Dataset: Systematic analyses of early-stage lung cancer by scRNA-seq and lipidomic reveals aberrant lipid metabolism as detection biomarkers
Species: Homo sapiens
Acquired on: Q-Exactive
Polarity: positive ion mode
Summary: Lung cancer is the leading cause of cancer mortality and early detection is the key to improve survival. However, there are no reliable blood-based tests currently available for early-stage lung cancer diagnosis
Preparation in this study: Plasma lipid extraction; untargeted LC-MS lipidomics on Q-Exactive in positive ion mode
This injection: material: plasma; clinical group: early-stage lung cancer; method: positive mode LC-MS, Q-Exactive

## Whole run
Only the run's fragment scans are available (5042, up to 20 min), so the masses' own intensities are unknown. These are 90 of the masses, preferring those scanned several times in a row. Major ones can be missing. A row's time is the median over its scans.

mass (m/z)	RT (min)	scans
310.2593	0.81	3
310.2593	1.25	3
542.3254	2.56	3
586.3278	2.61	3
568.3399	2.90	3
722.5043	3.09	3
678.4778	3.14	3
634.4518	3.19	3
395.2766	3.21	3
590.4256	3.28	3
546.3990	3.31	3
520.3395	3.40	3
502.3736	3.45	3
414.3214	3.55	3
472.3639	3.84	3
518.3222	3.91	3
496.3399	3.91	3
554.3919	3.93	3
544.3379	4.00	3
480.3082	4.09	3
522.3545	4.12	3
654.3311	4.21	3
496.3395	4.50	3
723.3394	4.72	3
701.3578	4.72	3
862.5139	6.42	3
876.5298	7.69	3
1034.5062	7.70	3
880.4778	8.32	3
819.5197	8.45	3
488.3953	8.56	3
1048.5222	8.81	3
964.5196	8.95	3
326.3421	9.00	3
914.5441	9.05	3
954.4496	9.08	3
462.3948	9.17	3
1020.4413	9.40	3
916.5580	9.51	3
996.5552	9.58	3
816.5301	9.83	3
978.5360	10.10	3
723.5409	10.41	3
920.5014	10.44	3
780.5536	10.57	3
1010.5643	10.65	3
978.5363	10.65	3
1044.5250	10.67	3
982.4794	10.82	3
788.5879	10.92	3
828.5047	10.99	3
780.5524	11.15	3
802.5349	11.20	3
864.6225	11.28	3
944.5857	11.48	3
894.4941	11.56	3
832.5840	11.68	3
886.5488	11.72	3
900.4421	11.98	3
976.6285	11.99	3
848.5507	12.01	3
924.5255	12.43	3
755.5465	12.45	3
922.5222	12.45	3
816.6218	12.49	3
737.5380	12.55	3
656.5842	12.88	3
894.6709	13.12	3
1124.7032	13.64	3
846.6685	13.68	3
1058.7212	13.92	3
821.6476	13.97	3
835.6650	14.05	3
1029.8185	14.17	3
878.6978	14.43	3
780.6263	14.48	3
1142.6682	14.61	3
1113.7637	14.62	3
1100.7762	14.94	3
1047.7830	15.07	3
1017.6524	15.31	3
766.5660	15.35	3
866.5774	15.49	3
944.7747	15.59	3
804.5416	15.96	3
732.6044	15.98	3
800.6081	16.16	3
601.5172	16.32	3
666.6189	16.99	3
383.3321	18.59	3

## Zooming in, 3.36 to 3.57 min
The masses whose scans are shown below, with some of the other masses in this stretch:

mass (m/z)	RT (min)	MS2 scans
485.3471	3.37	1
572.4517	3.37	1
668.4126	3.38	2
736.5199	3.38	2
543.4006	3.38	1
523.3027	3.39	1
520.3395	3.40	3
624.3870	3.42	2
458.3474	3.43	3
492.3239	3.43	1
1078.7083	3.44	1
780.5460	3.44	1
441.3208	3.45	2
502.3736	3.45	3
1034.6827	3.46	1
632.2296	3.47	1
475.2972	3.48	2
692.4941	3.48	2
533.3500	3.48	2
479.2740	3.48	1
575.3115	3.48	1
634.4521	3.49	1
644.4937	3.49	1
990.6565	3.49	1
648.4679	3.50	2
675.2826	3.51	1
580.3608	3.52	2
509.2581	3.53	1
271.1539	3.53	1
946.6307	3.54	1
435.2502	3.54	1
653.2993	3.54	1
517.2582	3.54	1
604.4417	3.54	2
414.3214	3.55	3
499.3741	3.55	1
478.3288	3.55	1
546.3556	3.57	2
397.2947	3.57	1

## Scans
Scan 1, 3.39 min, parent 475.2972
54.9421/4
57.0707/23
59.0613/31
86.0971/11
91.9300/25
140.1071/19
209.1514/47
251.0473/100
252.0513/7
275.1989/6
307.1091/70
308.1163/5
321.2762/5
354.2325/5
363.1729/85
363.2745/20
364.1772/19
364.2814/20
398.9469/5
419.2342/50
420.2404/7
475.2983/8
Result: By mass alone: 86.0971 C5H12N+, 59.0613 C2H7N2+, 57.0707 C4H9+.

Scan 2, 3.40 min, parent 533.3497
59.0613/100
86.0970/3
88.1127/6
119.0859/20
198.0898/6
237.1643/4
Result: By mass alone: 119.0859 C9H11+, 88.1127 C5H14N+, 59.0613 C2H7N2+.

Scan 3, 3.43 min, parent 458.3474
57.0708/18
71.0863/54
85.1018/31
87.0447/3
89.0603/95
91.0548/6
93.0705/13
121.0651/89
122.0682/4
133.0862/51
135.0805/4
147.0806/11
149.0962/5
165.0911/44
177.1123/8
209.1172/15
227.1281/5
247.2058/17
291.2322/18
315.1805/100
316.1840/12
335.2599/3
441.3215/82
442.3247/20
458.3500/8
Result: C25H48NO6+; most likely C25H44O6 as [M+NH4]+. No structure assigned. Confidence 0.98. Likely class: Benzene and substituted derivatives.
Possible structures for C25H44O6 [M+NH4]+ (probability):
- CCCCCCC(C)(C)c1ccc(OCCOCCOCCOCCOCCO)cc1 0.28
- CCCCCCCCCc1ccc(OCCOCCOCCOCCOCCO)cc1 0.14
- something else 0.58
Peak assignments:
- 57.0708 C4H9+
- 71.0863 C5H11+
- 85.1018 C6H13+
- 91.0548 C7H7+
- 93.0705 C7H9+
- 121.0651 C8H9O+
- 147.0806 C10H11O+
- 149.0962 C10H13O+
- 165.0911 C10H13O2+
- 209.1172 C12H17O3+
- 227.1281 C12H19O4+
- 247.2058 C17H27O+
- 315.1805 C16H27O6+
- 441.3215 C25H45O6+
- 458.3500 C25H48NO6+ precursor

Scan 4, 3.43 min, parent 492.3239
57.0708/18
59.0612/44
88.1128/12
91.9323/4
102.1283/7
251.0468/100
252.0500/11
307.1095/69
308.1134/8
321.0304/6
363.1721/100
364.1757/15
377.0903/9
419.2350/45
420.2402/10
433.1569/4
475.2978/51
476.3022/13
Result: [M+NH4]+ of C28H43O4P; best candidate, uncertain: bis(2,4-ditert-butylphenyl) hydrogen phosphate, CC(C)(C)c1ccc(OP(=O)(O)Oc2ccc(C(C)(C)C)cc2C(C)(C)C)c(C(C)(C)C)c1. Confidence 0.62. Likely class: Organic phosphoric acids and derivatives.
Possible structures for C28H43O4P [M+NH4]+ (probability):
- bis(2,4-ditert-butylphenyl) hydrogen phosphate, CC(C)(C)c1ccc(OP(=O)(O)Oc2ccc(C(C)(C)C)cc2C(C)(C)C)c(C(C)(C)C)c1 0.62
- bis(2,6-ditert-butylphenyl) hydrogen phosphate, CC(C)(C)c1cccc(C(C)(C)C)c1OP(=O)(O)Oc1c(C(C)(C)C)cccc1C(C)(C)C 0.04
- bis(3,5-ditert-butylphenyl) hydrogen phosphate, CC(C)(C)c1cc(OP(=O)(O)Oc2cc(C(C)(C)C)cc(C(C)(C)C)c2)cc(C(C)(C)C)c1 0.03
- something else 0.31
Peak assignments:
- 57.0708 C4H9+
- 251.0468 C12H12O4P+
- 307.1095 C16H20O4P+
- 363.1721 C20H28O4P+
- 419.2350 C24H36O4P+
- 475.2978 C28H44O4P+

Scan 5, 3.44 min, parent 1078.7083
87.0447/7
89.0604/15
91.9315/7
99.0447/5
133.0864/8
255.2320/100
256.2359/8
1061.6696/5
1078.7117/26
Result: By mass alone: 89.0604 C4H9O2+, 87.0447 C4H7O2+.

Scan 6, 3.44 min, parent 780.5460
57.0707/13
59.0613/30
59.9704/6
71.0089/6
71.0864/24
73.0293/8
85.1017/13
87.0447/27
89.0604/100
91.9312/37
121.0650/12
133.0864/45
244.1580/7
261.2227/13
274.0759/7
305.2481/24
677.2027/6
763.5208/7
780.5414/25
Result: Tentative composition C40H78NO13+. Confidence 0.66.
Peak assignments:
- 57.0707 C4H9+
- 71.0864 C5H11+
- 73.0293 C3H5O2+
- 85.1017 C6H13+
- 87.0447 C4H7O2+
- 89.0604 C4H9O2+
- 121.0650 C8H9O+
- 133.0864 C6H13O3+
- 261.2227 C18H29O+
- 305.2481 C20H33O2+
- 763.5208 C40H75O13+
- 780.5414 C40H78NO13+ precursor

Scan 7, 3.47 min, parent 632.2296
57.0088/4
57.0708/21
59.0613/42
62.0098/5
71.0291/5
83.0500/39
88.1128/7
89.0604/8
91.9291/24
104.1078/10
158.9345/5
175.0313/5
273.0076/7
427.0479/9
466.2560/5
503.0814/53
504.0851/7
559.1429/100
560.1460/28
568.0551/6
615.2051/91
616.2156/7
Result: Losses from the precursor: NH3 to 615.2051. By mass alone: 104.1078 C5H14NO+, 89.0604 C4H9O2+, 88.1128 C5H14N+, 83.0500 C5H7O+, 59.0613 C2H7N2+, 57.0708 C4H9+. Ranked ion formulas (unconfirmed): C30H36ClFN5O7+ 0.13; C29H36FN5O8P+ 0.13.

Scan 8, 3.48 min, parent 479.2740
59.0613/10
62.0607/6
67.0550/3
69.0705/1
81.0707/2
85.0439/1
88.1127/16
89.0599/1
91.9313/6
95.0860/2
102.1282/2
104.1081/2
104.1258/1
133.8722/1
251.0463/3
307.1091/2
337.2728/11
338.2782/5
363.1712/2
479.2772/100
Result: Appears at about the same time as scan 3, and together they fit one molecule, C25H44O6, as [M+NH4]+ there and [M+K]+ here. From this scan alone: By mass alone: 104.1081 C5H14NO+, 102.1282 C6H16N+, 95.0860 C7H11+, 89.0599 C4H9O2+, 88.1127 C5H14N+, 81.0707 C6H9+, 69.0705 C5H9+, 67.0550 C5H7+, 62.0607 C2H8NO+, 59.0613 C2H7N2+. Ranked ion formulas (unconfirmed): C25H39N2O7+ 0.17.

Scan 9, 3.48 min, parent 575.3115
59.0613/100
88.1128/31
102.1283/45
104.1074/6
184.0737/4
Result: Tentative composition C30H49NaO7P+. Another ion of the same compound would help confirm this. Much of the strong signal is not assigned to this ion.

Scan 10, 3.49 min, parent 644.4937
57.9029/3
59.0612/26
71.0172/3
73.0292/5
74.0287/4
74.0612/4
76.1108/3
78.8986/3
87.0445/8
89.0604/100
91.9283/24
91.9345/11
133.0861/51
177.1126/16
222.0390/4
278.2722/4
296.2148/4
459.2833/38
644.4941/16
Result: C32H70NO11+; most likely C32H66O11 as [M+NH4]+. No structure assigned. Confidence 0.86. Likely class: Organooxygen compounds.
Possible structures for C32H66O11 [M+NH4]+ (probability):
- CCCCCCCCCCCCOCCOCCOCCOCCOCCOCCOCCOCCOCCOCCO 0.37
- CC(C)CC(C)CC(CC(C)C)OCCOCCOCCOCCOCCOCCOCCOCCOCCOCCO 0.06
- CCCCCCCCCCC(C)OCCOCCOCCOCCOCCOCCOCCOCCOCCOCCO (in silico) 0.04
- something else 0.53
Peak assignments:
- 73.0292 C3H5O2+
- 87.0445 C4H7O2+
- 89.0604 C4H9O2+
- 133.0861 C6H13O3+
- 177.1126 C8H17O4+
- 459.2833 C20H43O11+
- 644.4941 C32H70NO11+ precursor

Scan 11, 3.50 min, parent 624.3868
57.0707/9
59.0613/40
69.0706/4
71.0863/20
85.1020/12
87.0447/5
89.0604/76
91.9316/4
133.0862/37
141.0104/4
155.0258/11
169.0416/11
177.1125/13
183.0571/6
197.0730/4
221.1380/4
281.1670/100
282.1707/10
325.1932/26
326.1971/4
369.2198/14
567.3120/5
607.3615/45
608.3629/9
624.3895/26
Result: Losses from the precursor: NH3 to 607.3615. By mass alone: 89.0604 C4H9O2+, 87.0447 C4H7O2+, 85.1020 C6H13+, 71.0863 C5H11+, 59.0613 C2H7N2+, 57.0707 C4H9+. Possible markers: 89.0604 (polyethylene glycol unit).

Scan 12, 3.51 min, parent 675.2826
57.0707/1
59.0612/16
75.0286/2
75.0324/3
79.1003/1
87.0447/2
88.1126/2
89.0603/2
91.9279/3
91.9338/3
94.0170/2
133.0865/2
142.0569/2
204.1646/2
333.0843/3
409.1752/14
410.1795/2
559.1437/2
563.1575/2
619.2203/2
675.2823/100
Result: Tentative composition C33H50NaO9P2+. Another ion of the same compound would help confirm this.

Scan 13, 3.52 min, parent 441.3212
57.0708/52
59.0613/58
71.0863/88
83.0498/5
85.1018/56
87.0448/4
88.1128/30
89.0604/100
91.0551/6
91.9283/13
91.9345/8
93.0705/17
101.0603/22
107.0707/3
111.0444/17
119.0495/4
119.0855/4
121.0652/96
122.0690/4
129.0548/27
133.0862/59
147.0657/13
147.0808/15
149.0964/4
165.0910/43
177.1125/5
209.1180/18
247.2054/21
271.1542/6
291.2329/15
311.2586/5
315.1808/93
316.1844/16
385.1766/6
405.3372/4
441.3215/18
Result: Elutes with scan 3, and the two masses fit one molecule, C25H44O6, as [M+NH4]+ there and [M+H]+ here. [M+H]+ of C25H44O6; a weak lead is CCCCCCC(C)(C)c1ccc(OCCOCCOCCOCCOCCO)cc1 or something close to it. Confidence 0.51. Likely class: Benzene and substituted derivatives.
Possible structures for C25H44O6 [M+H]+ (probability):
- CCCCCCC(C)(C)c1ccc(OCCOCCOCCOCCOCCO)cc1 0.19
- CCCCCCCCCc1ccc(OCCOCCOCCOCCOCCO)cc1 0.13
- something else 0.68
Peak assignments:
- 57.0708 C4H9+
- 71.0863 C5H11+
- 83.0498 C5H7O+
- 85.1018 C6H13+
- 91.0551 C7H7+
- 93.0705 C7H9+
- 101.0603 C5H9O2+
- 111.0444 C6H7O2+
- 119.0495 C8H7O+
- 121.0652 C8H9O+
- 129.0548 C6H9O3+
- 147.0657 C6H11O4+
- 147.0808 C10H11O+
- 149.0964 C10H13O+
- 165.0910 C10H13O2+
- 209.1180 C12H17O3+
- 247.2054 C17H27O+
- 271.1542 C14H23O5+
- 291.2329 C19H31O2+
- 311.2586 C19H35O3+
- 315.1808 C16H27O6+
- 441.3215 C25H45O6+ precursor

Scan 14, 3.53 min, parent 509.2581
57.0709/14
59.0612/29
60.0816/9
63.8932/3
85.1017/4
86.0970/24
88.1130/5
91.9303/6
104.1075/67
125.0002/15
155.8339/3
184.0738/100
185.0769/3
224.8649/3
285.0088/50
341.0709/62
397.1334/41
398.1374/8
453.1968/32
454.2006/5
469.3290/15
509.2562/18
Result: Losses from the precursor: C4H8 to 453.1968. By mass alone: 104.1075 C5H14NO+, 88.1130 C5H14N+, 86.0970 C5H12N+, 60.0816 C3H10N+, 59.0612 C2H7N2+, 57.0709 C4H9+. Possible markers: 104.1075 (choline).

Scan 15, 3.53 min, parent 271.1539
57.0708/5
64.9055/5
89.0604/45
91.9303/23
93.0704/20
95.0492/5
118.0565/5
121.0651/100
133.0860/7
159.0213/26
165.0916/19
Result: Likely 2-[2-[2-(2-phenoxyethoxy)ethoxy]ethoxy]ethanol, OCCOCCOCCOCCOc1ccccc1 (C14H22O5, [M+H]+). Confidence 0.74. Likely class: Phenol ethers.
Possible structures for C14H22O5 [M+H]+ (probability):
- 2-[2-[2-(2-phenoxyethoxy)ethoxy]ethoxy]ethanol, OCCOCCOCCOCCOc1ccccc1 0.74
- something else 0.26
Peak assignments:
- 57.0708 C4H9+
- 89.0604 C4H9O2+ (*CCOCCO)
- 93.0704 C7H9+
- 95.0492 C6H7O+ (*Oc1ccccc1)
- 121.0651 C8H9O+ (*CCOc1ccccc1)
- 133.0860 C6H13O3+ (*CCOCCOCCO)
- 165.0916 C10H13O2+ (*CCOCCOc1ccccc1)

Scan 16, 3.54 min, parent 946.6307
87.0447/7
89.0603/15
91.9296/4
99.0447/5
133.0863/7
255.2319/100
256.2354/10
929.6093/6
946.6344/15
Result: By mass alone: 89.0603 C4H9O2+, 87.0447 C4H7O2+. Possible markers: 89.0603 (polyethylene glycol unit).

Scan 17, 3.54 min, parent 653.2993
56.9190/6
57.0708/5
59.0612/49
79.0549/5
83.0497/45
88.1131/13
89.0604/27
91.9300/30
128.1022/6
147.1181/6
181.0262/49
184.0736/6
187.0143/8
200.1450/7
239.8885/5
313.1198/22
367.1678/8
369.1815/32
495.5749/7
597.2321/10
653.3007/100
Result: Tentative composition C33H51O9P2+. Another ion of the same compound would help confirm this.

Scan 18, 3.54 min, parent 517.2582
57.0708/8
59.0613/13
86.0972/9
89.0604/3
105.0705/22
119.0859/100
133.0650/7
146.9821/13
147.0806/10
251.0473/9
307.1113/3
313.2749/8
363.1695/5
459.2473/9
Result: Tentative composition C32H37O6+. Another ion of the same compound would help confirm this. Confidence 0.70.
Peak assignments:
- 57.0708 C4H9+
- 105.0705 C8H9+
- 119.0859 C9H11+
- 133.0650 C9H9O+
- 147.0806 C10H11O+

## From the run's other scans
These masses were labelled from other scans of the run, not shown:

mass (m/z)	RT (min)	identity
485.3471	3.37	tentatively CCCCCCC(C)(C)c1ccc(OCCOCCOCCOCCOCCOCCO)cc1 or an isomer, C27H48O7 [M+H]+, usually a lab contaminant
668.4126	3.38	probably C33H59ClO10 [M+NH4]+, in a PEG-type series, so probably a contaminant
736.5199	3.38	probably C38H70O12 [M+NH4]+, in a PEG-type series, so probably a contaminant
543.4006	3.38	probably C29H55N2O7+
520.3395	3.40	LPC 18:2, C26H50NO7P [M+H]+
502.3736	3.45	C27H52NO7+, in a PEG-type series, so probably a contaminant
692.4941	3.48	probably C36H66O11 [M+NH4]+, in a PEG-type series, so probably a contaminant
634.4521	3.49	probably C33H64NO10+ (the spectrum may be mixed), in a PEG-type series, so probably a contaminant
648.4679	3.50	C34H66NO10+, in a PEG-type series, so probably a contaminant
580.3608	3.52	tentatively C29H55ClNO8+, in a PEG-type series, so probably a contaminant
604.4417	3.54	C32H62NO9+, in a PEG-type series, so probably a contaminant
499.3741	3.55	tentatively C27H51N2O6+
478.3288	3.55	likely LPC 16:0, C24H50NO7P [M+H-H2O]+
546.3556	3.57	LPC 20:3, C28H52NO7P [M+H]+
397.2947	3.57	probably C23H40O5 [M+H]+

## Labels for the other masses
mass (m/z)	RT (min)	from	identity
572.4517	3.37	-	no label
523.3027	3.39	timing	probably [M+K]+ of the molecule that gives 485.3471 (tentatively CCCCCCC(C)(C)c1ccc(OCCOCCOCCOCCOCCOCCO)cc1 or an isomer), usually a lab contaminant
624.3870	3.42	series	probably an ethoxylated polymer, one of a series 44.026 Da apart in neutral mass
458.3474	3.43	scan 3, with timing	probably [M+NH4]+ of the molecule that gives 441.3208 (tentatively CCCCCCC(C)(C)c1ccc(OCCOCCOCCOCCOCCO)cc1 or an isomer), usually a lab contaminant
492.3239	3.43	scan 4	tentatively bis(2,4-ditert-butylphenyl) hydrogen phosphate, C28H43O4P [M+NH4]+, usually a lab contaminant
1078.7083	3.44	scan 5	no label
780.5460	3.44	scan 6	tentatively C40H78NO13+, in a PEG-type series, so probably a contaminant
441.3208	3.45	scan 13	tentatively CCCCCCC(C)(C)c1ccc(OCCOCCOCCOCCOCCO)cc1 or an isomer, C25H44O6 [M+H]+, usually a lab contaminant
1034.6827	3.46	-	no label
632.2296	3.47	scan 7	no label
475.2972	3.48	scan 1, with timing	probably [M+H]+ of the molecule that gives 492.3239 (C28H43O4P), usually a lab contaminant
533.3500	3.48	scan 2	no label
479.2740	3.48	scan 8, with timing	probably [M+K]+ of the molecule that gives 441.3208 (tentatively CCCCCCC(C)(C)c1ccc(OCCOCCOCCOCCOCCO)cc1 or an isomer), usually a lab contaminant
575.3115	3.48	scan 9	tentatively C30H49NaO7P+ (the spectrum may be mixed)
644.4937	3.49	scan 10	probably C32H66O11 [M+NH4]+
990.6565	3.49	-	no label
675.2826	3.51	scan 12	tentatively C33H50NaO9P2+
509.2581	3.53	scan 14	no label
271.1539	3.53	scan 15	likely 2-[2-[2-(2-phenoxyethoxy)ethoxy]ethoxy]ethanol, C14H22O5 [M+H]+, usually a lab contaminant
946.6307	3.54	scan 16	no label
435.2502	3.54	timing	probably [M+K]+ of the molecule that gives 397.2947 (C23H40O5)
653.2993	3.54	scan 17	tentatively C33H51O9P2+
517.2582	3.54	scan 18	tentatively C32H37O6+
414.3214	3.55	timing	probably [M+NH4]+ of the molecule that gives 397.2947 (C23H40O5)

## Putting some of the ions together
- At 3.37 min, 2 masses probably come from one molecule, tentatively CCCCCCC(C)(C)c1ccc(OCCOCCOCCOCCOCCOCCO)cc1 or an isomer (C27H48O7), usually a lab contaminant: 485.3471 [M+H]+ and 523.3027 [M+K]+.
- At 3.43 min, 2 masses probably come from one molecule, tentatively bis(2,4-ditert-butylphenyl) hydrogen phosphate (C28H43O4P), usually a lab contaminant: 492.3239 [M+NH4]+ and 475.2972 [M+H]+.
- At 3.45 min, 3 masses probably come from one molecule, tentatively CCCCCCC(C)(C)c1ccc(OCCOCCOCCOCCOCCO)cc1 or an isomer (C25H44O6), usually a lab contaminant: 441.3208 [M+H]+, 458.3474 [M+NH4]+ and 479.2740 [M+K]+.
- At 3.57 min, 3 masses probably come from one molecule, C23H40O5: 397.2947 [M+H]+, 414.3214 [M+NH4]+ and 435.2502 [M+K]+.